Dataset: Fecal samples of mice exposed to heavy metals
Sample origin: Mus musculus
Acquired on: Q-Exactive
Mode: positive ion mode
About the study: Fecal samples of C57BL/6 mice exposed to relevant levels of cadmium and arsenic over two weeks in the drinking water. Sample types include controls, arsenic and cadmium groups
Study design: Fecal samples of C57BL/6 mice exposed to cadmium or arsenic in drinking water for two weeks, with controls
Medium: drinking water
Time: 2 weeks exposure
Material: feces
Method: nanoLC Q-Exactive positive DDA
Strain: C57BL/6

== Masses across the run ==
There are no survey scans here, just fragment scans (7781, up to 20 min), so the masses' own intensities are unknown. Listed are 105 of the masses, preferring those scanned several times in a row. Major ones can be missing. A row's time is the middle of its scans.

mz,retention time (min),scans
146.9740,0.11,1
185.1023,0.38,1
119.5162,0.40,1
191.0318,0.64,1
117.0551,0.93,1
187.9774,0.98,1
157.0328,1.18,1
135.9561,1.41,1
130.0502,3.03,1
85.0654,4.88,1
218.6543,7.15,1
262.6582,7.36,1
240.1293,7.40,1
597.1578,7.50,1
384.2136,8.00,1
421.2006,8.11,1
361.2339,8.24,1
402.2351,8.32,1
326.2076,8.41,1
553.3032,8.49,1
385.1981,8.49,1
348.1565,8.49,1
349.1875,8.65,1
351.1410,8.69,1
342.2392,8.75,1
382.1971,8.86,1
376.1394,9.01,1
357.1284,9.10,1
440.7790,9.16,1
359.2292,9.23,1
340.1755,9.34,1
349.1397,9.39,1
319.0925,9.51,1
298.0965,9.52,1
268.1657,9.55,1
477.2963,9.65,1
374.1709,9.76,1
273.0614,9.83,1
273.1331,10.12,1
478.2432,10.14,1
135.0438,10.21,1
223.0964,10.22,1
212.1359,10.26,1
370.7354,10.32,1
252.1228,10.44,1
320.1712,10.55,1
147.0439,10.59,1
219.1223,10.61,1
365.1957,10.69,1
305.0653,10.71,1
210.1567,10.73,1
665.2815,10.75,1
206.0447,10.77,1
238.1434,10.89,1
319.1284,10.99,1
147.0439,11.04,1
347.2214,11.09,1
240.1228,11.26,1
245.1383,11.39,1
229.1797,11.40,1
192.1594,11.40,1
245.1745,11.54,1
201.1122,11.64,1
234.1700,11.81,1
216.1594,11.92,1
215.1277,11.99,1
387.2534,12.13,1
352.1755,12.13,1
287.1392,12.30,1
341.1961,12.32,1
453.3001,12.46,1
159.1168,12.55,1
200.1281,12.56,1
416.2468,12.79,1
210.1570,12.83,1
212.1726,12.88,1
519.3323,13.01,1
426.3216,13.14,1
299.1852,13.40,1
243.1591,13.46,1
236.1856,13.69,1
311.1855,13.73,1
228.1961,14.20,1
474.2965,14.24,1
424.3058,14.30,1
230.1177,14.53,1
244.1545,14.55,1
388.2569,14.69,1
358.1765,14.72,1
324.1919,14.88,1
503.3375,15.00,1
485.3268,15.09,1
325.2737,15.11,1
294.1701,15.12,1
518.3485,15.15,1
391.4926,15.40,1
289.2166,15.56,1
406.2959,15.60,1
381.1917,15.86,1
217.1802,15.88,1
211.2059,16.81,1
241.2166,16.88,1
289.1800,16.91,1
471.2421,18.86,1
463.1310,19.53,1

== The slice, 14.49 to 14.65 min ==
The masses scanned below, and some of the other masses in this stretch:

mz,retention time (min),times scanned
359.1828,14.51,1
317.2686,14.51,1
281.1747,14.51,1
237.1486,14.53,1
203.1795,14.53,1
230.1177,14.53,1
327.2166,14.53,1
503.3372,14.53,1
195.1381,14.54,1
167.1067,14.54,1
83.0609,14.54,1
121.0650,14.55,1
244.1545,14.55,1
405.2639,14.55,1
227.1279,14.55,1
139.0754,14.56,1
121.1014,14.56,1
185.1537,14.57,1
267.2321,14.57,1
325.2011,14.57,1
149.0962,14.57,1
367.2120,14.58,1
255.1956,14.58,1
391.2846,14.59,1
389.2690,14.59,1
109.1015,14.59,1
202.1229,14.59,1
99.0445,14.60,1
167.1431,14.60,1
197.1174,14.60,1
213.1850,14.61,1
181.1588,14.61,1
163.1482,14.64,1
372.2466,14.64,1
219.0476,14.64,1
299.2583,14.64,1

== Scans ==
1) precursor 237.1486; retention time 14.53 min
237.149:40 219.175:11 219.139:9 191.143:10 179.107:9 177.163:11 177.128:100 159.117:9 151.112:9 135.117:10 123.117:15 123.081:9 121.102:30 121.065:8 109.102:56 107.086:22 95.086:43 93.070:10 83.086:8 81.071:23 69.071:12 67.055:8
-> Composition C14H21O3+; not identified further. (p = 0.99).
Peak assignments: 237.149 C14H21O3+ precursor; 219.139 C14H19O2+; 191.143 C13H19O+; 179.107 C11H15O2+; 177.128 C12H17O+; 159.117 C12H15+; 151.112 C10H15O+; 135.117 C10H15+; 123.117 C9H15+; 123.081 C8H11O+; 121.102 C9H13+; 121.065 C8H9O+; 109.102 C8H13+; 107.086 C8H11+; 95.086 C7H11+; 93.070 C7H9+; 83.086 C6H11+; 81.071 C6H9+; 69.071 C5H9+; 67.055 C5H7+

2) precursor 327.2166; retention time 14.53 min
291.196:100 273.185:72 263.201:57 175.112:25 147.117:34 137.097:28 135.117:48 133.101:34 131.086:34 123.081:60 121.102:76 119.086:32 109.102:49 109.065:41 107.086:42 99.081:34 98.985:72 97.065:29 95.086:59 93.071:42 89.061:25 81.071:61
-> Likely formula C18H30O5 ([M+H]+, ion C18H31O5+). (p = 0.80).
Peak assignments: 291.196 C18H27O3+; 273.185 C18H25O2+; 263.201 C17H27O2+; 175.112 C12H15O+; 147.117 C11H15+; 137.097 C9H13O+; 135.117 C10H15+; 133.101 C10H13+; 131.086 C10H11+; 123.081 C8H11O+; 121.102 C9H13+; 119.086 C9H11+; 109.102 C8H13+; 109.065 C7H9O+; 107.086 C8H11+; 99.081 C6H11O+; 97.065 C6H9O+; 95.086 C7H11+; 93.071 C7H9+; 81.071 C6H9+

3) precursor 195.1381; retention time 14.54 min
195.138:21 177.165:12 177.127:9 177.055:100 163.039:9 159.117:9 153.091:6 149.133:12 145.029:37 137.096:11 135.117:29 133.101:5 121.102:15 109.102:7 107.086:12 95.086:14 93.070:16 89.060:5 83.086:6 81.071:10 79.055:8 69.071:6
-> Composition C12H19O2+; not identified further. Some main peaks are unassigned, so the spectrum may be mixed.

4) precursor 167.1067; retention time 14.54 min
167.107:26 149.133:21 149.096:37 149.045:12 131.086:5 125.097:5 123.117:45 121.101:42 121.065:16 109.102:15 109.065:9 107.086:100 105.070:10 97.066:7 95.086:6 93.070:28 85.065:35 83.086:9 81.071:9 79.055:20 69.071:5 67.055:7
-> Composition C10H15O2+; not identified further. (p = 1.00).
Peak assignments: 167.107 C10H15O2+ precursor; 149.096 C10H13O+; 131.086 C10H11+; 125.097 C8H13O+; 123.117 C9H15+; 121.101 C9H13+; 121.065 C8H9O+; 109.102 C8H13+; 109.065 C7H9O+; 107.086 C8H11+; 105.070 C8H9+; 97.066 C6H9O+; 95.086 C7H11+; 93.070 C7H9+; 85.065 C5H9O+; 83.086 C6H11+; 81.071 C6H9+; 79.055 C6H7+; 69.071 C5H9+; 67.055 C5H7+

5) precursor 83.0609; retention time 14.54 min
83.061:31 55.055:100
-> Likely formula C4H6N2 ([M+H]+, ion C4H7N2+).

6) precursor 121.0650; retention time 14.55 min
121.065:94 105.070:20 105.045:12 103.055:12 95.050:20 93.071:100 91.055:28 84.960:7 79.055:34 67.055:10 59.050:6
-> Composition C8H9O+; not identified further. (p = 1.00).
Peak assignments: 121.065 C8H9O+ precursor; 103.055 C8H7+; 95.050 C6H7O+; 93.071 C7H9+; 91.055 C7H7+; 79.055 C6H7+; 67.055 C5H7+

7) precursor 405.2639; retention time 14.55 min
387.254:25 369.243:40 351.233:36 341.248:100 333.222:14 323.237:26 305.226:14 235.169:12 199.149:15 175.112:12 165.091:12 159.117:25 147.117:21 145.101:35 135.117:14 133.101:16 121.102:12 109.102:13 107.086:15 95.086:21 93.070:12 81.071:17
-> Level 3: related to the [M+H]+ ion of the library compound, CC(CCC(=O)O)C1CCC2C3C(=O)C(O)C4CC(O)CCC4(C)C3CCC12C, with -H2 (-2.0157 Da). (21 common, 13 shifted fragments) So [M+H]+ of C24H36O5. Treat the relationship as a lead only.
Peak assignments: 387.254 C24H35O4+; 369.243 C24H33O3+; 351.233 C24H31O2+; 341.248 C23H33O2+; 333.222 C24H29O+; 323.237 C23H31O+; 305.226 C23H29+; 199.149 C15H19+; 175.112 C12H15O+; 159.117 C12H15+; 147.117 C11H15+; 145.101 C11H13+; 135.117 C10H15+; 133.101 C10H13+; 121.102 C9H13+; 109.102 C8H13+; 107.086 C8H11+; 95.086 C7H11+; 93.070 C7H9+; 81.071 C6H9+

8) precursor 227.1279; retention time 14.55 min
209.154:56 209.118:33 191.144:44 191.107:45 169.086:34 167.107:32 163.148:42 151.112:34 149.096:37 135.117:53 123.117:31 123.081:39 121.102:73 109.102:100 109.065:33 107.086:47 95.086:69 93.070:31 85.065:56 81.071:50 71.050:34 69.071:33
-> Composition C12H19O4+; not identified further. (p = 0.99).
Peak assignments: 209.118 C12H17O3+; 191.107 C12H15O2+; 169.086 C9H13O3+; 167.107 C10H15O2+; 151.112 C10H15O+; 149.096 C10H13O+; 135.117 C10H15+; 123.117 C9H15+; 123.081 C8H11O+; 121.102 C9H13+; 109.102 C8H13+; 109.065 C7H9O+; 107.086 C8H11+; 95.086 C7H11+; 93.070 C7H9+; 85.065 C5H9O+; 81.071 C6H9+; 71.050 C4H7O+; 69.071 C5H9+

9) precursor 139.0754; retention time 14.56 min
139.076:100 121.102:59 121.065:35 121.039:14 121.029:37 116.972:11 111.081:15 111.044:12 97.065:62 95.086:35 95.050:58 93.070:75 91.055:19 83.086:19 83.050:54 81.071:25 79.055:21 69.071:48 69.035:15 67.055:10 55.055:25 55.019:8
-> Likely formula C8H10O2 ([M+H]+, ion C8H11O2+). (p = 0.96).
Peak assignments: 139.076 C8H11O2+ precursor; 121.065 C8H9O+; 111.081 C7H11O+; 111.044 C6H7O2+; 97.065 C6H9O+; 95.086 C7H11+; 95.050 C6H7O+; 93.070 C7H9+; 91.055 C7H7+; 83.086 C6H11+; 83.050 C5H7O+; 81.071 C6H9+; 79.055 C6H7+; 69.071 C5H9+; 69.035 C4H5O+; 67.055 C5H7+; 55.055 C4H7+; 55.019 C3H3O+

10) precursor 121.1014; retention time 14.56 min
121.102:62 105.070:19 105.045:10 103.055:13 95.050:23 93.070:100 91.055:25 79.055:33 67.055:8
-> Composition C9H13+; not identified further. (p = 1.00).
Possible structures for C9H14O [M+H-H2O]+ (probability): 2-methylocta-3,5,7-trien-2-ol, C=CC=CC=CC(C)(C)O: 0.13; nona-3,5,7-trien-2-ol, CC=CC=CC=CC(C)O: 0.09; 2,6-dimethylhept-5-en-3-yn-2-ol, CC(C)=CC#CC(C)(C)O: 0.04; none of these: 0.74
Peak assignments: 121.102 C9H13+ precursor; 105.070 C8H9+; 93.070 C7H9+; 91.055 C7H7+; 79.055 C6H7+; 67.055 C5H7+

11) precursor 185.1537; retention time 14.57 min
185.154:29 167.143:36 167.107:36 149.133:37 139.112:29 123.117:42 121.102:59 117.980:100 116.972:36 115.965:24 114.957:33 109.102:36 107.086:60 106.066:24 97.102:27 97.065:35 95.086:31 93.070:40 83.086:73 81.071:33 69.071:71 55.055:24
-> Likely formula C11H20O2 ([M+H]+, ion C11H21O2+). (p = 0.95).
Peak assignments: 185.154 C11H21O2+ precursor; 167.143 C11H19O+; 149.133 C11H17+; 139.112 C9H15O+; 123.117 C9H15+; 121.102 C9H13+; 109.102 C8H13+; 107.086 C8H11+; 97.102 C7H13+; 97.065 C6H9O+; 95.086 C7H11+; 93.070 C7H9+; 83.086 C6H11+; 81.071 C6H9+; 69.071 C5H9+; 55.055 C4H7+

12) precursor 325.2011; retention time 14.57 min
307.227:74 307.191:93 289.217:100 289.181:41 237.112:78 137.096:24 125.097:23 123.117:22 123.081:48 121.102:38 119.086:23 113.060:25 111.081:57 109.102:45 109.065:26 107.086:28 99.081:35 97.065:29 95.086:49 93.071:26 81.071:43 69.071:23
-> Composition C18H29O5+; not identified further. (p = 0.93).
Peak assignments: 307.191 C18H27O4+; 289.181 C18H25O3+; 237.112 C13H17O4+; 137.096 C9H13O+; 125.097 C8H13O+; 123.117 C9H15+; 123.081 C8H11O+; 121.102 C9H13+; 119.086 C9H11+; 113.060 C6H9O2+; 111.081 C7H11O+; 109.102 C8H13+; 109.065 C7H9O+; 107.086 C8H11+; 99.081 C6H11O+; 97.065 C6H9O+; 95.086 C7H11+; 93.071 C7H9+; 81.071 C6H9+; 69.071 C5H9+

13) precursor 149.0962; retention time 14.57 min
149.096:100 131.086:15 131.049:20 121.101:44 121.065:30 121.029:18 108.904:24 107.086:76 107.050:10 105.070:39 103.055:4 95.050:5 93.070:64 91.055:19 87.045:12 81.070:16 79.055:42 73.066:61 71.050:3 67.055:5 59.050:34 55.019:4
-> Composition C10H13O+; not identified further. (p = 1.00).
Peak assignments: 149.096 C10H13O+ precursor; 131.086 C10H11+; 121.101 C9H13+; 121.065 C8H9O+; 107.086 C8H11+; 107.050 C7H7O+; 105.070 C8H9+; 103.055 C8H7+; 95.050 C6H7O+; 93.070 C7H9+; 91.055 C7H7+; 81.070 C6H9+; 79.055 C6H7+; 73.066 C4H9O+; 71.050 C4H7O+; 67.055 C5H7+; 59.050 C3H7O+; 55.019 C3H3O+

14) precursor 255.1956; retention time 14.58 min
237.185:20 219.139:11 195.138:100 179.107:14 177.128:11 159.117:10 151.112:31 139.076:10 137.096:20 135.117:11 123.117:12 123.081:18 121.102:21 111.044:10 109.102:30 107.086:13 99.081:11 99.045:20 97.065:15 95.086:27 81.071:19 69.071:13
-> Likely formula C15H26O3 ([M+H]+, ion C15H27O3+). (p = 0.81).
Peak assignments: 237.185 C15H25O2+; 195.138 C12H19O2+; 177.128 C12H17O+; 159.117 C12H15+; 151.112 C10H15O+; 139.076 C8H11O2+; 137.096 C9H13O+; 135.117 C10H15+; 123.117 C9H15+; 123.081 C8H11O+; 121.102 C9H13+; 111.044 C6H7O2+; 109.102 C8H13+; 107.086 C8H11+; 99.081 C6H11O+; 99.045 C5H7O2+; 97.065 C6H9O+; 95.086 C7H11+; 81.071 C6H9+; 69.071 C5H9+

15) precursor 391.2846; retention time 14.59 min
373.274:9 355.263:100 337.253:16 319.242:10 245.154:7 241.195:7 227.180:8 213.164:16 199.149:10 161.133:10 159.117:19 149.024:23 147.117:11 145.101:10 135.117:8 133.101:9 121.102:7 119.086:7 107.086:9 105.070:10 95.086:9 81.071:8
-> Likely formula C24H38O4 ([M+H]+, ion C24H39O4+). (p = 0.79). Class: Steroids and steroid derivatives.
Possible structures for C24H38O4 [M+H]+ (probability): CC(CCC(=O)O)C1CCC2C3CC(=O)C4CC(O)CCC4(C)C3CCC12C: 0.09; 3beta,7beta-Dihydroxychol-5-en-24-oic Acid, CC(CCC(=O)O)C1CCC2C3C(O)C=C4CC(O)CCC4(C)C3CCC12C: 0.05; none of these: 0.86
Peak assignments: 373.274 C24H37O3+; 355.263 C24H35O2+; 337.253 C24H33O+; 319.242 C24H31+; 245.154 C16H21O2+; 241.195 C18H25+; 227.180 C17H23+; 213.164 C16H21+; 199.149 C15H19+; 161.133 C12H17+; 159.117 C12H15+; 149.024 C8H5O3+; 147.117 C11H15+; 145.101 C11H13+; 135.117 C10H15+; 133.101 C10H13+; 121.102 C9H13+; 119.086 C9H11+; 107.086 C8H11+; 105.070 C8H9+; 95.086 C7H11+; 81.071 C6H9+

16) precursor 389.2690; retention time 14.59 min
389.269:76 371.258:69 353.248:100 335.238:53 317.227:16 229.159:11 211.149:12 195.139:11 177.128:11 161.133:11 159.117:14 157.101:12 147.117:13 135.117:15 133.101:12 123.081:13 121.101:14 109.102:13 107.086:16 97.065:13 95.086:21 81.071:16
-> Composition C24H37O4+; not identified further. (p = 1.00). Class: Steroids and steroid derivatives.
Peak assignments: 389.269 C24H37O4+ precursor; 371.258 C24H35O3+; 353.248 C24H33O2+; 335.238 C24H31O+; 317.227 C24H29+; 229.159 C16H21O+; 211.149 C16H19+; 195.139 C12H19O2+; 177.128 C12H17O+; 161.133 C12H17+; 159.117 C12H15+; 157.101 C12H13+; 147.117 C11H15+; 135.117 C10H15+; 133.101 C10H13+; 123.081 C8H11O+; 121.101 C9H13+; 109.102 C8H13+; 107.086 C8H11+; 97.065 C6H9O+; 95.086 C7H11+; 81.071 C6H9+

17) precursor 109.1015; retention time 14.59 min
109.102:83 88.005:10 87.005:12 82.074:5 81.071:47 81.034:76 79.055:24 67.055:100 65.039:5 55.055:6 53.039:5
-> Composition C8H13+; not identified further. (p = 0.97).
Peak assignments: 109.102 C8H13+ precursor; 81.071 C6H9+; 79.055 C6H7+; 67.055 C5H7+; 65.039 C5H5+; 55.055 C4H7+; 53.039 C4H5+

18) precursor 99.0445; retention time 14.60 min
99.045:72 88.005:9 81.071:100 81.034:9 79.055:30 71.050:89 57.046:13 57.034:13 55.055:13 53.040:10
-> Likely formula C5H6O2 ([M+H]+, ion C5H7O2+).

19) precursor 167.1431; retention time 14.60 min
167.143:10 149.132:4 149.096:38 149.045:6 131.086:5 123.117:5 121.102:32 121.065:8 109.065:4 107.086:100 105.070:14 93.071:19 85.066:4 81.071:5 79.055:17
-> Composition C11H19O+; not identified further. (p = 1.00).
Peak assignments: 167.143 C11H19O+ precursor; 149.132 C11H17+; 123.117 C9H15+; 121.102 C9H13+; 109.065 C7H9O+; 107.086 C8H11+; 105.070 C8H9+; 93.071 C7H9+; 85.066 C5H9O+; 81.071 C6H9+; 79.055 C6H7+

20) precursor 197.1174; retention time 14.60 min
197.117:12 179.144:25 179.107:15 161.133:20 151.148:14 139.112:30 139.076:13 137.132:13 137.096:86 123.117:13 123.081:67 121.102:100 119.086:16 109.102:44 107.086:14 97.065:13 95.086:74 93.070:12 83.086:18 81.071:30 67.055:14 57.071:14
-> Composition C11H17O3+; not identified further. (p = 1.00).
Peak assignments: 197.117 C11H17O3+ precursor; 179.107 C11H15O2+; 139.112 C9H15O+; 139.076 C8H11O2+; 137.096 C9H13O+; 123.117 C9H15+; 123.081 C8H11O+; 121.102 C9H13+; 119.086 C9H11+; 109.102 C8H13+; 107.086 C8H11+; 97.065 C6H9O+; 95.086 C7H11+; 93.070 C7H9+; 83.086 C6H11+; 81.071 C6H9+; 67.055 C5H7+; 57.071 C4H9+

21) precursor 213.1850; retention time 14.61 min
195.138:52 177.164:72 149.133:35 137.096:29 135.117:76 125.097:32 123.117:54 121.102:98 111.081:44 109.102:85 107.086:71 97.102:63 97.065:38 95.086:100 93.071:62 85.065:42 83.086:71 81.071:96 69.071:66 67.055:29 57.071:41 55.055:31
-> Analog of 5-Dodecanolide (CCCCCCCC1CCCC(=O)O1); mass difference +14.0157, +CH2. 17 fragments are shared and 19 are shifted. That gives C13H24O2 ([M+H]+). Most simply one more CH2 (methylated form or homolog), position undetermined. The scaffold is a hypothesis.
Peak assignments: 177.164 C13H21+; 149.133 C11H17+; 135.117 C10H15+; 125.097 C8H13O+; 123.117 C9H15+; 111.081 C7H11O+; 109.102 C8H13+; 107.086 C8H11+; 97.102 C7H13+; 97.065 C6H9O+; 95.086 C7H11+; 93.071 C7H9+; 85.065 C5H9O+; 83.086 C6H11+; 81.071 C6H9+; 69.071 C5H9+; 67.055 C5H7+; 57.071 C4H9+; 55.055 C4H7+

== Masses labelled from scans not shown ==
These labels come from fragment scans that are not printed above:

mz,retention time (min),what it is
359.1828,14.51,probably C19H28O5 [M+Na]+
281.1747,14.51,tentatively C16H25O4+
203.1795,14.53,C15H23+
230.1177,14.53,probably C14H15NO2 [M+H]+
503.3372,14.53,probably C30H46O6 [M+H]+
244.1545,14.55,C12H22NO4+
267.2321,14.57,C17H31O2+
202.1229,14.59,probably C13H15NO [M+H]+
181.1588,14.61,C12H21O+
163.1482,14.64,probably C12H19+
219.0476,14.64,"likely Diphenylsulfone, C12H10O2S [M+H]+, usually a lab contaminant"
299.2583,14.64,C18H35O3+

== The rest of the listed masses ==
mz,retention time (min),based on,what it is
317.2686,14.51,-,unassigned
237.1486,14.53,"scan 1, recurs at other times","C14H21O3+ (perhaps background, or a peak's tail)"
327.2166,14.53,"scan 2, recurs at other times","probably C18H30O5 [M+H]+ (perhaps background, or a peak's tail)"
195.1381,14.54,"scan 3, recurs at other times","probably C12H19O2+ (the spectrum may be mixed) (perhaps background, or a peak's tail)"
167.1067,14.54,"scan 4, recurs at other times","C10H15O2+ (perhaps background, or a peak's tail)"
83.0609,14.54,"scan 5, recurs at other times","probably C4H6N2 [M+H]+ (perhaps background, or a peak's tail)"
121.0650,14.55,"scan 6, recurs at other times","C8H9O+ (perhaps background, or a peak's tail)"
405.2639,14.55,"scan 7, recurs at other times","probably C24H36O5 [M+H]+ (perhaps background, or a peak's tail)"
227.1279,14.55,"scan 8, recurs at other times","C12H19O4+ (perhaps background, or a peak's tail)"
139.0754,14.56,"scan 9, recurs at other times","probably C8H10O2 [M+H]+ (perhaps background, or a peak's tail)"
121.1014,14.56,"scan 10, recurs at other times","C9H13+ (perhaps background, or a peak's tail)"
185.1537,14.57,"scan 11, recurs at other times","probably C11H20O2 [M+H]+ (perhaps background, or a peak's tail)"
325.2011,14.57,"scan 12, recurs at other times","C18H29O5+ (perhaps background, or a peak's tail)"
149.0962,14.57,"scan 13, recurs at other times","C10H13O+ (perhaps background, or a peak's tail)"
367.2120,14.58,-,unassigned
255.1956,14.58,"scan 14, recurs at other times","probably C15H26O3 [M+H]+ (perhaps background, or a peak's tail)"
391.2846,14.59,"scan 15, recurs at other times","probably C24H38O4 [M+H]+ (perhaps background, or a peak's tail)"
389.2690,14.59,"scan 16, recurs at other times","C24H37O4+ (perhaps background, or a peak's tail)"
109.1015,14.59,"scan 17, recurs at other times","C8H13+ (perhaps background, or a peak's tail)"
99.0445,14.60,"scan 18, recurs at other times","probably C5H6O2 [M+H]+ (perhaps background, or a peak's tail)"
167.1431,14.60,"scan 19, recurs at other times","C11H19O+ (perhaps background, or a peak's tail)"
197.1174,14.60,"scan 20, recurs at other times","C11H17O3+ (perhaps background, or a peak's tail)"
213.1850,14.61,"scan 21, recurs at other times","probably C13H24O2 [M+H]+ (perhaps background, or a peak's tail)"
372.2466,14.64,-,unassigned